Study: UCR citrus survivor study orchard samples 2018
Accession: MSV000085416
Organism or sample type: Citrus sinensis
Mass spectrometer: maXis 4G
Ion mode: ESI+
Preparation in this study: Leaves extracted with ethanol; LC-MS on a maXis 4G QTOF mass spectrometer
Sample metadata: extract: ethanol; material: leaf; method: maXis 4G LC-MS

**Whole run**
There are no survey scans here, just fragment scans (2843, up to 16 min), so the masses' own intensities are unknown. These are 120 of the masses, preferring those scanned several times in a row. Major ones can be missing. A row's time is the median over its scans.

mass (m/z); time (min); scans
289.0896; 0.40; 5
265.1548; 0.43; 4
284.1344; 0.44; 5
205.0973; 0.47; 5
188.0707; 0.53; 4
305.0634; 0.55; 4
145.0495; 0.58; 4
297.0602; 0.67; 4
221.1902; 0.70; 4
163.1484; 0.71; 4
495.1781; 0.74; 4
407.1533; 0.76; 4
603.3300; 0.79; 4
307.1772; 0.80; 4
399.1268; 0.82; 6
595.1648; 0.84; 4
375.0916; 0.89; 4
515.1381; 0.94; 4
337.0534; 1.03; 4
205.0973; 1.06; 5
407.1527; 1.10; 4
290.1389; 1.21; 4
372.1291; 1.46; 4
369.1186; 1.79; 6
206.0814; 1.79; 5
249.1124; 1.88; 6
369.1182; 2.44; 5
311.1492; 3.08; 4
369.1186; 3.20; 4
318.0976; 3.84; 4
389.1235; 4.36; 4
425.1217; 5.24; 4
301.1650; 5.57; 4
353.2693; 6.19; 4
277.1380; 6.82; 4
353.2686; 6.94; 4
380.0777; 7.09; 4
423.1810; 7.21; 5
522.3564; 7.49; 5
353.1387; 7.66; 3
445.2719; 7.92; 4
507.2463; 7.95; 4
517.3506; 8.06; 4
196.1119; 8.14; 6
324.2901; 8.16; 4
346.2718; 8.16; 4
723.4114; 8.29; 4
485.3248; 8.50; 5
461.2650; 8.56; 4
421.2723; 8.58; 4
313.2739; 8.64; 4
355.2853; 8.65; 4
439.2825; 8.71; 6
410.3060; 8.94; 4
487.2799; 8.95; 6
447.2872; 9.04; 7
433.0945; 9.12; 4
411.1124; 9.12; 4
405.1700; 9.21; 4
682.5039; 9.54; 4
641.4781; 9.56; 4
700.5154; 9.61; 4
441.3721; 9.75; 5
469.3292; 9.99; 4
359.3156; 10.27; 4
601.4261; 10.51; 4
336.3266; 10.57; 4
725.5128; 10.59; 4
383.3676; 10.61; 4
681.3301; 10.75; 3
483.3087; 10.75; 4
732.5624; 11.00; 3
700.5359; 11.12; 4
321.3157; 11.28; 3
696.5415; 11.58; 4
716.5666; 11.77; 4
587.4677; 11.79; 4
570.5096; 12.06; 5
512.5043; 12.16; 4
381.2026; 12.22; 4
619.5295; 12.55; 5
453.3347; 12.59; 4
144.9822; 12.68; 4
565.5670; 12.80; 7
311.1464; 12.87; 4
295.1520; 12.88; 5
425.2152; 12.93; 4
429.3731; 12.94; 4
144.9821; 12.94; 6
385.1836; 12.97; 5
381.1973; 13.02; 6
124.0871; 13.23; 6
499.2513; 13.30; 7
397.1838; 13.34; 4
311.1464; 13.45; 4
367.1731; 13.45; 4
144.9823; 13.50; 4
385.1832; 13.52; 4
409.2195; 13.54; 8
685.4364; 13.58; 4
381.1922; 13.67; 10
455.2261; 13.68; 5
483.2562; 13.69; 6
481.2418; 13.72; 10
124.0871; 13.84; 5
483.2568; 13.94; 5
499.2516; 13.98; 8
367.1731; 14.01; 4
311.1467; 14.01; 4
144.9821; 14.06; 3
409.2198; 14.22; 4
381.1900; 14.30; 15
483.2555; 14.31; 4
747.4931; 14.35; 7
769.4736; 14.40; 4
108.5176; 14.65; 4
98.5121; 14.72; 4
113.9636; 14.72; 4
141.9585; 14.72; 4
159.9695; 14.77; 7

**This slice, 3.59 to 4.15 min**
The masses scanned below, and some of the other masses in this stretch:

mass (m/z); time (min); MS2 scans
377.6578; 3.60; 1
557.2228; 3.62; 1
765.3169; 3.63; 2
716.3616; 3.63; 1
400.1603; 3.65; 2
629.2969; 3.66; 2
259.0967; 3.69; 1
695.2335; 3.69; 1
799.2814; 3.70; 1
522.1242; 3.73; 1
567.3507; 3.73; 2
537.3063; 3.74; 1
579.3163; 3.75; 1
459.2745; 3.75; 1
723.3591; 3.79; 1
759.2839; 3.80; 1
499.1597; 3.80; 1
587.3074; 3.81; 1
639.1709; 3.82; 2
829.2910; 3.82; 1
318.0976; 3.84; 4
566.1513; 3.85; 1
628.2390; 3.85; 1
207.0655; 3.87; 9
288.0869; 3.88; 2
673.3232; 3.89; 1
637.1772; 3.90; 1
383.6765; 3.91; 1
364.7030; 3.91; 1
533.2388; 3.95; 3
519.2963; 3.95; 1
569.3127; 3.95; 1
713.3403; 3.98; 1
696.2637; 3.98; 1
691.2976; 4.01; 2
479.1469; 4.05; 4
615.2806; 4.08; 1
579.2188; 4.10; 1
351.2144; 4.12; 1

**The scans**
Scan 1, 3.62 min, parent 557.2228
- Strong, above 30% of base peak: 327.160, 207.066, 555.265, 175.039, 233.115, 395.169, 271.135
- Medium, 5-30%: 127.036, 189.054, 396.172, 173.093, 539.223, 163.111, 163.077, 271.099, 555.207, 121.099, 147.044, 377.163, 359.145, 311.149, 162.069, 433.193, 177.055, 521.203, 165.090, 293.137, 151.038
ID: Losses from the precursor: C6H10O5 to 395.169. No formula scored well. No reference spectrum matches.

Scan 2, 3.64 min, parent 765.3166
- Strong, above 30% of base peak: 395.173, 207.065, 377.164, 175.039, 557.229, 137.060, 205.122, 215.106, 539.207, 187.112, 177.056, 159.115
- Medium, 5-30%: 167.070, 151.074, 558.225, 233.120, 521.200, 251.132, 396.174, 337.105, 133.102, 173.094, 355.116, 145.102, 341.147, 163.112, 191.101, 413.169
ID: By mass alone: 163.112 C11H15O+. No formula scored well. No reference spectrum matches.

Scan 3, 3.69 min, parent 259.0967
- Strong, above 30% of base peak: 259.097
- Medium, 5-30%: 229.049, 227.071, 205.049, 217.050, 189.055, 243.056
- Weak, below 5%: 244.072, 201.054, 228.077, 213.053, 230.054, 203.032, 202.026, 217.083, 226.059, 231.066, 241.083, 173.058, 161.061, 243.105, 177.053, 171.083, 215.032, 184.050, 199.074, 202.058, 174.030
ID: Likely formula C15H14O4 ([M+H]+, ion C15H15O4+). (p = 0.89). Likely class: Coumarins and derivatives.
Fragment ions:
- 189.055 C11H9O3+ (C4H6O lost)
- 201.054 C12H9O3+ (C3H6O lost)
- 202.026 C11H6O4+•
- 205.049 C11H9O4+ (C4H6 lost)
- 217.050 C12H9O4+ (C3H6 lost)
- 227.071 C14H11O3+ (CH4O lost)
- 229.049 C13H9O4+ (C2H6 lost)
- 231.066 C13H11O4+ (C2H4 lost)
- 259.097 C15H15O4+ (precursor)
Possible structures for C15H14O4 [M+H]+ (probability):
- 0.24 Xanthoxyletin, COc1c2c(cc3oc(=O)ccc13)OC(C)(C)C=C2
- 0.07 5-Methoxyseselin, COc1cc2c(c3oc(=O)ccc13)C=CC(C)(C)O2
- 0.69 other

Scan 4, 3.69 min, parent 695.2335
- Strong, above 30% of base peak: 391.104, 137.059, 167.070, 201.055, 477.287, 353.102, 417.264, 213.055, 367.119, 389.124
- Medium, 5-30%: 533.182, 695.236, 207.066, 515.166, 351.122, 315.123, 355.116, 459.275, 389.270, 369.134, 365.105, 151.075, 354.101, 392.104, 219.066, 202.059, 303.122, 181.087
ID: Losses from the precursor: C6H10O5 to 533.182. Ranked ion formulas (unconfirmed): C37H43O9S2+, score 0.31. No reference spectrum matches.

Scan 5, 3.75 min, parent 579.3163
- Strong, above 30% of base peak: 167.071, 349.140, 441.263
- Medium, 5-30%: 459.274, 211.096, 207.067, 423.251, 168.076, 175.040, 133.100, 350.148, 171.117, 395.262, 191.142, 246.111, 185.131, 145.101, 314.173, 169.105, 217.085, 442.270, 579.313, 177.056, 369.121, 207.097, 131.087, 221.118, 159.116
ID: By mass alone: 171.117 C13H15+, 167.071 C9H11O3+, 145.101 C11H13+, 133.100 C10H13+. No formula scored well. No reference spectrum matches.

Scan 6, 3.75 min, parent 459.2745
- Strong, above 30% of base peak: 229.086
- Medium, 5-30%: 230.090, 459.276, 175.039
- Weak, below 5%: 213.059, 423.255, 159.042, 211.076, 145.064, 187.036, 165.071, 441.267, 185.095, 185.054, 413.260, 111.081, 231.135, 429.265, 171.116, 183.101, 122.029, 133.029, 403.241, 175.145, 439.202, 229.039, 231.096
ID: Likely formula C27H38O6 ([M+H]+, ion C27H39O6+). (p = 0.73).
Fragment ions:
- 175.039 C10H7O3+
- 229.086 C14H13O3+
- 423.255 C27H35O4+ (2 H2O lost)
- 459.276 C27H39O6+ (precursor)

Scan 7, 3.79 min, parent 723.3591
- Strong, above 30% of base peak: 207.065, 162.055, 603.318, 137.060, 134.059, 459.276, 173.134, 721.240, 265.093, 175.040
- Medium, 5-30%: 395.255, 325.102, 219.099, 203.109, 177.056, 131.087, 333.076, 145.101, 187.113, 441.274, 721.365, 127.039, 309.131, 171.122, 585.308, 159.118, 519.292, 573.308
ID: By mass alone: 145.101 C11H13+, 137.060 C8H9O2+, 127.039 C6H7O3+. No formula scored well. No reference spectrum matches.

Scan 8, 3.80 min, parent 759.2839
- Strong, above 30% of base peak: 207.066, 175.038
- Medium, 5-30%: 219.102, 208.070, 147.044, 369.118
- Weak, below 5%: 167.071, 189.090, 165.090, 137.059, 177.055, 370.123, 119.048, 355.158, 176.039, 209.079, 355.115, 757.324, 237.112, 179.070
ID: Composition C38H47O16+; not identified further. (p = 0.98).
Fragment ions:
- 147.044 C9H7O2+
- 167.071 C9H11O3+
- 175.038 C10H7O3+
- 207.066 C11H11O4+
- 219.102 C13H15O3+
- 369.118 C17H21O9+

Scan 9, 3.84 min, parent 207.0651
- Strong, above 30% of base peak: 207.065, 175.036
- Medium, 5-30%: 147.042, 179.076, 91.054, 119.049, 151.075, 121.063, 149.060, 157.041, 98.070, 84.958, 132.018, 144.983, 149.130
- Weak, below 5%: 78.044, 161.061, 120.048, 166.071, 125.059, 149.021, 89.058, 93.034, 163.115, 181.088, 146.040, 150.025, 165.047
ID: Composition C11H11O4+; not identified further.

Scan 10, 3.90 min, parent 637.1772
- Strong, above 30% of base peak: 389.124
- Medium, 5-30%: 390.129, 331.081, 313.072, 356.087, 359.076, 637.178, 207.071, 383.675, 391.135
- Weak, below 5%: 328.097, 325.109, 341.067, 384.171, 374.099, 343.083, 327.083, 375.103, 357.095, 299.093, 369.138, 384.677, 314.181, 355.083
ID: Likely formula C29H32O16 ([M+H]+, ion C29H33O16+). (p = 0.96).
Fragment ions:
- 313.072 C17H13O6+
- 331.081 C17H15O7+
- 359.076 C18H15O8+
- 389.124 C20H21O8+
- 637.178 C29H33O16+ (precursor)

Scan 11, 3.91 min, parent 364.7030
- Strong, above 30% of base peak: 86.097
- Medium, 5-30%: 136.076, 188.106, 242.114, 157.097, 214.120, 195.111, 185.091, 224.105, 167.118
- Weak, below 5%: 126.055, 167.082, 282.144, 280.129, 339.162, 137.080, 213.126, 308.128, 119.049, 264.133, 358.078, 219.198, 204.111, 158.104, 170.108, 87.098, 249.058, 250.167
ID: By mass alone: 136.076 C8H10NO+, 86.097 C5H12N+. Commonly read as 136.076 (tyrosine immonium), 86.097 (leucine or isoleucine immonium), though other structures fit. No formula scored well. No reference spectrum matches.

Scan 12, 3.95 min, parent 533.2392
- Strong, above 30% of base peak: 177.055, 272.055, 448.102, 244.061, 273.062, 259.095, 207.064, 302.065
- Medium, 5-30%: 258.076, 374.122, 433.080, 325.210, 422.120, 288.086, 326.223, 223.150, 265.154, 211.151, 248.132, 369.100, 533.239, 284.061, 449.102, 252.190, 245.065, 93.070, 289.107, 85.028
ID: By mass alone: 93.070 C7H9+, 85.028 C4H5O2+. No formula scored well. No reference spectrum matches.

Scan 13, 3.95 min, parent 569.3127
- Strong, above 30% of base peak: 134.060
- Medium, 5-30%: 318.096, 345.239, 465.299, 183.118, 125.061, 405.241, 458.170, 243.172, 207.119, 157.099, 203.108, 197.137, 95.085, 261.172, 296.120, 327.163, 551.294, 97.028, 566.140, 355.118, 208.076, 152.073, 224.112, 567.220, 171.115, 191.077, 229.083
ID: By mass alone: 95.085 C7H11+. No formula scored well. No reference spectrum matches.

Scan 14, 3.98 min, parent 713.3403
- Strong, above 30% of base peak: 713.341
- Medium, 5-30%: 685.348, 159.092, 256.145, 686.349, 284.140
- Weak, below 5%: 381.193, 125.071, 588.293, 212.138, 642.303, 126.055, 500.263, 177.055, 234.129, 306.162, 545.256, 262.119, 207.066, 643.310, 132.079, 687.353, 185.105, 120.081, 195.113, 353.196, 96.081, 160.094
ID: Likely formula C37H44N8O7 ([M+H]+, ion C37H45N8O7+). (p = 0.97). Likely class: Carboxylic acids and derivatives.
Fragment ions:
- 96.081 C6H10N+
- 120.081 C8H10N+
- 125.071 C6H9N2O+
- 126.055 C6H8NO2+
- 159.092 C10H11N2+
- 177.055 C10H9O3+
- 195.113 C10H15N2O2+
- 207.066 C12H7N4+
- 212.138 C8H16N6O+•
- 256.145 C15H18N3O+
- 262.119 C13H16N3O3+
- 284.140 C16H18N3O2+
- 306.162 C21H22O2+•
- 381.193 C21H25N4O3+
- 588.293 C31H38N7O5+
- 642.303 C34H40N7O6+ (C3H5NO lost)
- 685.348 C36H45N8O6+ (CO lost)
- 713.341 C37H45N8O7+ (precursor)
Possible structures for C37H44N8O7 [M+H]+ (probability):
- 0.21 CC1NC(=O)CNC(=O)CNC(=O)C(Cc2ccccc2)NC(=O)C(Cc2c[nH]c3ccccc23)NC(=O)C2CCCN2C(=O)C2CCCN2C1=O (in silico)
- 0.79 other

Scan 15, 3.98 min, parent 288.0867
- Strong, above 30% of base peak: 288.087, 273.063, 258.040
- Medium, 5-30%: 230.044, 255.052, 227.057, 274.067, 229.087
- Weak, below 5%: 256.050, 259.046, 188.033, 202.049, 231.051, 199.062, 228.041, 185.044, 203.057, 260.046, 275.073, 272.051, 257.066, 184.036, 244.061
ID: Composition C15H14NO5+; not identified further. (p = 1.00). Likely class: Quinolines and derivatives.
Fragment ions:
- 227.057 C13H9NO3+•
- 229.087 C14H13O3+ (CHNO2 lost)
- 230.044 C12H8NO4+ (C3H6O lost)
- 255.052 C14H9NO4+•
- 258.040 C13H8NO5+ (C2H6 lost)
- 273.063 C14H11NO5+•
- 288.087 C15H14NO5+ (precursor)

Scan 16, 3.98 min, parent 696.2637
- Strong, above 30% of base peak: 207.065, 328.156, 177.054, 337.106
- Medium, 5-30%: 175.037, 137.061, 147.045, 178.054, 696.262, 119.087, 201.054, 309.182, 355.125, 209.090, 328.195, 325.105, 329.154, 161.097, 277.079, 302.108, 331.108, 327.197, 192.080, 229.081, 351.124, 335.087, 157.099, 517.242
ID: Likely formula C36H41NO13 ([M+H]+, ion C36H42NO13+). A better scan would help confirm this. (p = 0.77).
Fragment ions:
- 177.054 C10H9O3+
- 201.054 C12H9O3+
- 207.065 C11H11O4+
- 302.108 C9H20NO10+
- 328.195 C13H30NO8+
- 329.154 C23H21O2+
- 337.106 C20H17O5+
- 351.124 C21H19O5+
- 355.125 C13H23O11+
- 517.242 C28H37O9+
- 696.262 C36H42NO13+ (precursor)

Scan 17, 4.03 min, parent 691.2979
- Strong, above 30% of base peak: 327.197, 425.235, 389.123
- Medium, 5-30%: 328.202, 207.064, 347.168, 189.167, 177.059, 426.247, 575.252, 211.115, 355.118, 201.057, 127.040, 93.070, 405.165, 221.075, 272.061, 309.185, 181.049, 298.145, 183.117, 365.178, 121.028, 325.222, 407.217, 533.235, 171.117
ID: By mass alone: 171.117 C13H15+, 93.070 C7H9+. No formula scored well. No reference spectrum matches.

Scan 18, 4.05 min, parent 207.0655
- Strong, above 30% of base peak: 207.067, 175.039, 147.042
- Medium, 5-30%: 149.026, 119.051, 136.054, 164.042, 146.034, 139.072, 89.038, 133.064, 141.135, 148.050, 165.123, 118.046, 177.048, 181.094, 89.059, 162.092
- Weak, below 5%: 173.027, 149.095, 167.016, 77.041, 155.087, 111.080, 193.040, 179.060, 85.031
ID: Losses from the precursor: CH4O to 175.039, C2H2O3 to 133.064. By mass alone: 89.038 C7H5+. No formula scored well. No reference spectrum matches.

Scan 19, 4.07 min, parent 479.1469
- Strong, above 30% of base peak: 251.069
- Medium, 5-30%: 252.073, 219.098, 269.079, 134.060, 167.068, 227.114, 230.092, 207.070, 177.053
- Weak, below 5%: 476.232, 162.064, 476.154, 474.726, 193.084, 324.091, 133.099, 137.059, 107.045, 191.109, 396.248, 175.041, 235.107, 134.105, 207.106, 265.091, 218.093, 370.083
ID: Composition C28H24NaO6+; not identified further. A better scan would help confirm this. (p = 0.97).
Fragment ions:
- 167.068 C7H12NaO3+
- 193.084 C9H14NaO3+
- 251.069 C14H12NaO3+
- 269.079 C14H14NaO4+

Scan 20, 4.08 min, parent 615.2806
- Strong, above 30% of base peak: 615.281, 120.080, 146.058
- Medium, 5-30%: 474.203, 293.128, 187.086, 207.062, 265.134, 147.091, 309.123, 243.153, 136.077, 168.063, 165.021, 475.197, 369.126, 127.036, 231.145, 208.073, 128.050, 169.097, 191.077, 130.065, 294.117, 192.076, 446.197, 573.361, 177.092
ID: By mass alone: 147.091 C9H11N2+, 130.065 C9H8N+, 128.050 C9H6N+, 120.080 C8H10N+. Commonly read as 130.065 (indole methylene), 120.080 (phenylalanine immonium), though other structures fit. No formula scored well. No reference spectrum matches.

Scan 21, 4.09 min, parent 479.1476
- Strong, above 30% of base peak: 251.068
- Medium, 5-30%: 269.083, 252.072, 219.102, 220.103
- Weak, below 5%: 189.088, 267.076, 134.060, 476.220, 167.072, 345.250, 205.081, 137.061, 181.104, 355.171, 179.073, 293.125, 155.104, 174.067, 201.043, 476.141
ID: Composition C28H24NaO6+; not identified further. A better scan would help confirm this. (p = 0.97).
Fragment ions:
- 219.102 C13H15O3+
- 251.068 C14H12NaO3+

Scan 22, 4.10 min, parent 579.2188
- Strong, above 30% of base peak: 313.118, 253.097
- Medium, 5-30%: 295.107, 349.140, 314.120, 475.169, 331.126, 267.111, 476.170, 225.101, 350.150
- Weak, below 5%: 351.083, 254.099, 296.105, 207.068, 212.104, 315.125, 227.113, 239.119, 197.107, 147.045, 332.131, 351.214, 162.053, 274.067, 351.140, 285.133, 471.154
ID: Ranked ion formulas (unconfirmed): C27H35N2O12+, score 0.42. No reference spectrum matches.

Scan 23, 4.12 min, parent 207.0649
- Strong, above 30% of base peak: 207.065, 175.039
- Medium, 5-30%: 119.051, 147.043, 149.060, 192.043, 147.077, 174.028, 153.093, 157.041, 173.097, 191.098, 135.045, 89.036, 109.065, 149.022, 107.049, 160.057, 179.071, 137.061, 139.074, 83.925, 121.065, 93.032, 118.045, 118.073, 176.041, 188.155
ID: Composition C11H11O4+; not identified further.

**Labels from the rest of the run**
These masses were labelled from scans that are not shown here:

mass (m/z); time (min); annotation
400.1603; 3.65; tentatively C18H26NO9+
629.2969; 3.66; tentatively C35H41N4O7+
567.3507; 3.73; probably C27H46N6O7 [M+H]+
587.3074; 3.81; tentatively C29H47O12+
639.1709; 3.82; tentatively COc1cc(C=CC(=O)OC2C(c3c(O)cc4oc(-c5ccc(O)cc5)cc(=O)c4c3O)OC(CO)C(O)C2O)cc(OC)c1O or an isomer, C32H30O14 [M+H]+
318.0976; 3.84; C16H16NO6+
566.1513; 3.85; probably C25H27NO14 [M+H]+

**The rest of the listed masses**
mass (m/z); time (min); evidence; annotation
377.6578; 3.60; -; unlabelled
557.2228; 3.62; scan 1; unlabelled
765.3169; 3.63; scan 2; unlabelled
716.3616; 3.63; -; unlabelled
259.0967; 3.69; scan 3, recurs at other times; probably C15H14O4 [M+H]+ (perhaps background, or a peak's tail)
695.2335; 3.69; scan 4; unlabelled
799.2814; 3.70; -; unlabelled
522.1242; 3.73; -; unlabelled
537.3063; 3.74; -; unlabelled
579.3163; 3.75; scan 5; unlabelled
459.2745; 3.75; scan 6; probably C27H38O6 [M+H]+
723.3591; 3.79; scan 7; unlabelled
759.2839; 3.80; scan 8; C38H47O16+
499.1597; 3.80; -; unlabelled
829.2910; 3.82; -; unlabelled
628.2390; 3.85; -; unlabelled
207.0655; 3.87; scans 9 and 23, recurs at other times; probably C11H11O4+ (perhaps background, or a peak's tail)
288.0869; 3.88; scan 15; C15H14NO5+
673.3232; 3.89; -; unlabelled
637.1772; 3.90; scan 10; probably C29H32O16 [M+H]+
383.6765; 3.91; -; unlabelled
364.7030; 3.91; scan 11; unlabelled
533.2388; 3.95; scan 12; unlabelled
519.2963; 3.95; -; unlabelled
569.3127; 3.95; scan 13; unlabelled
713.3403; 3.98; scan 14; probably C37H44N8O7 [M+H]+
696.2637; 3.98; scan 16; probably C36H41NO13 [M+H]+
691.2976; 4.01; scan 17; unlabelled
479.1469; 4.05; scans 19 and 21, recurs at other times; probably C28H24NaO6+ (perhaps background, or a peak's tail)
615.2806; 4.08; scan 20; unlabelled
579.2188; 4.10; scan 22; unlabelled
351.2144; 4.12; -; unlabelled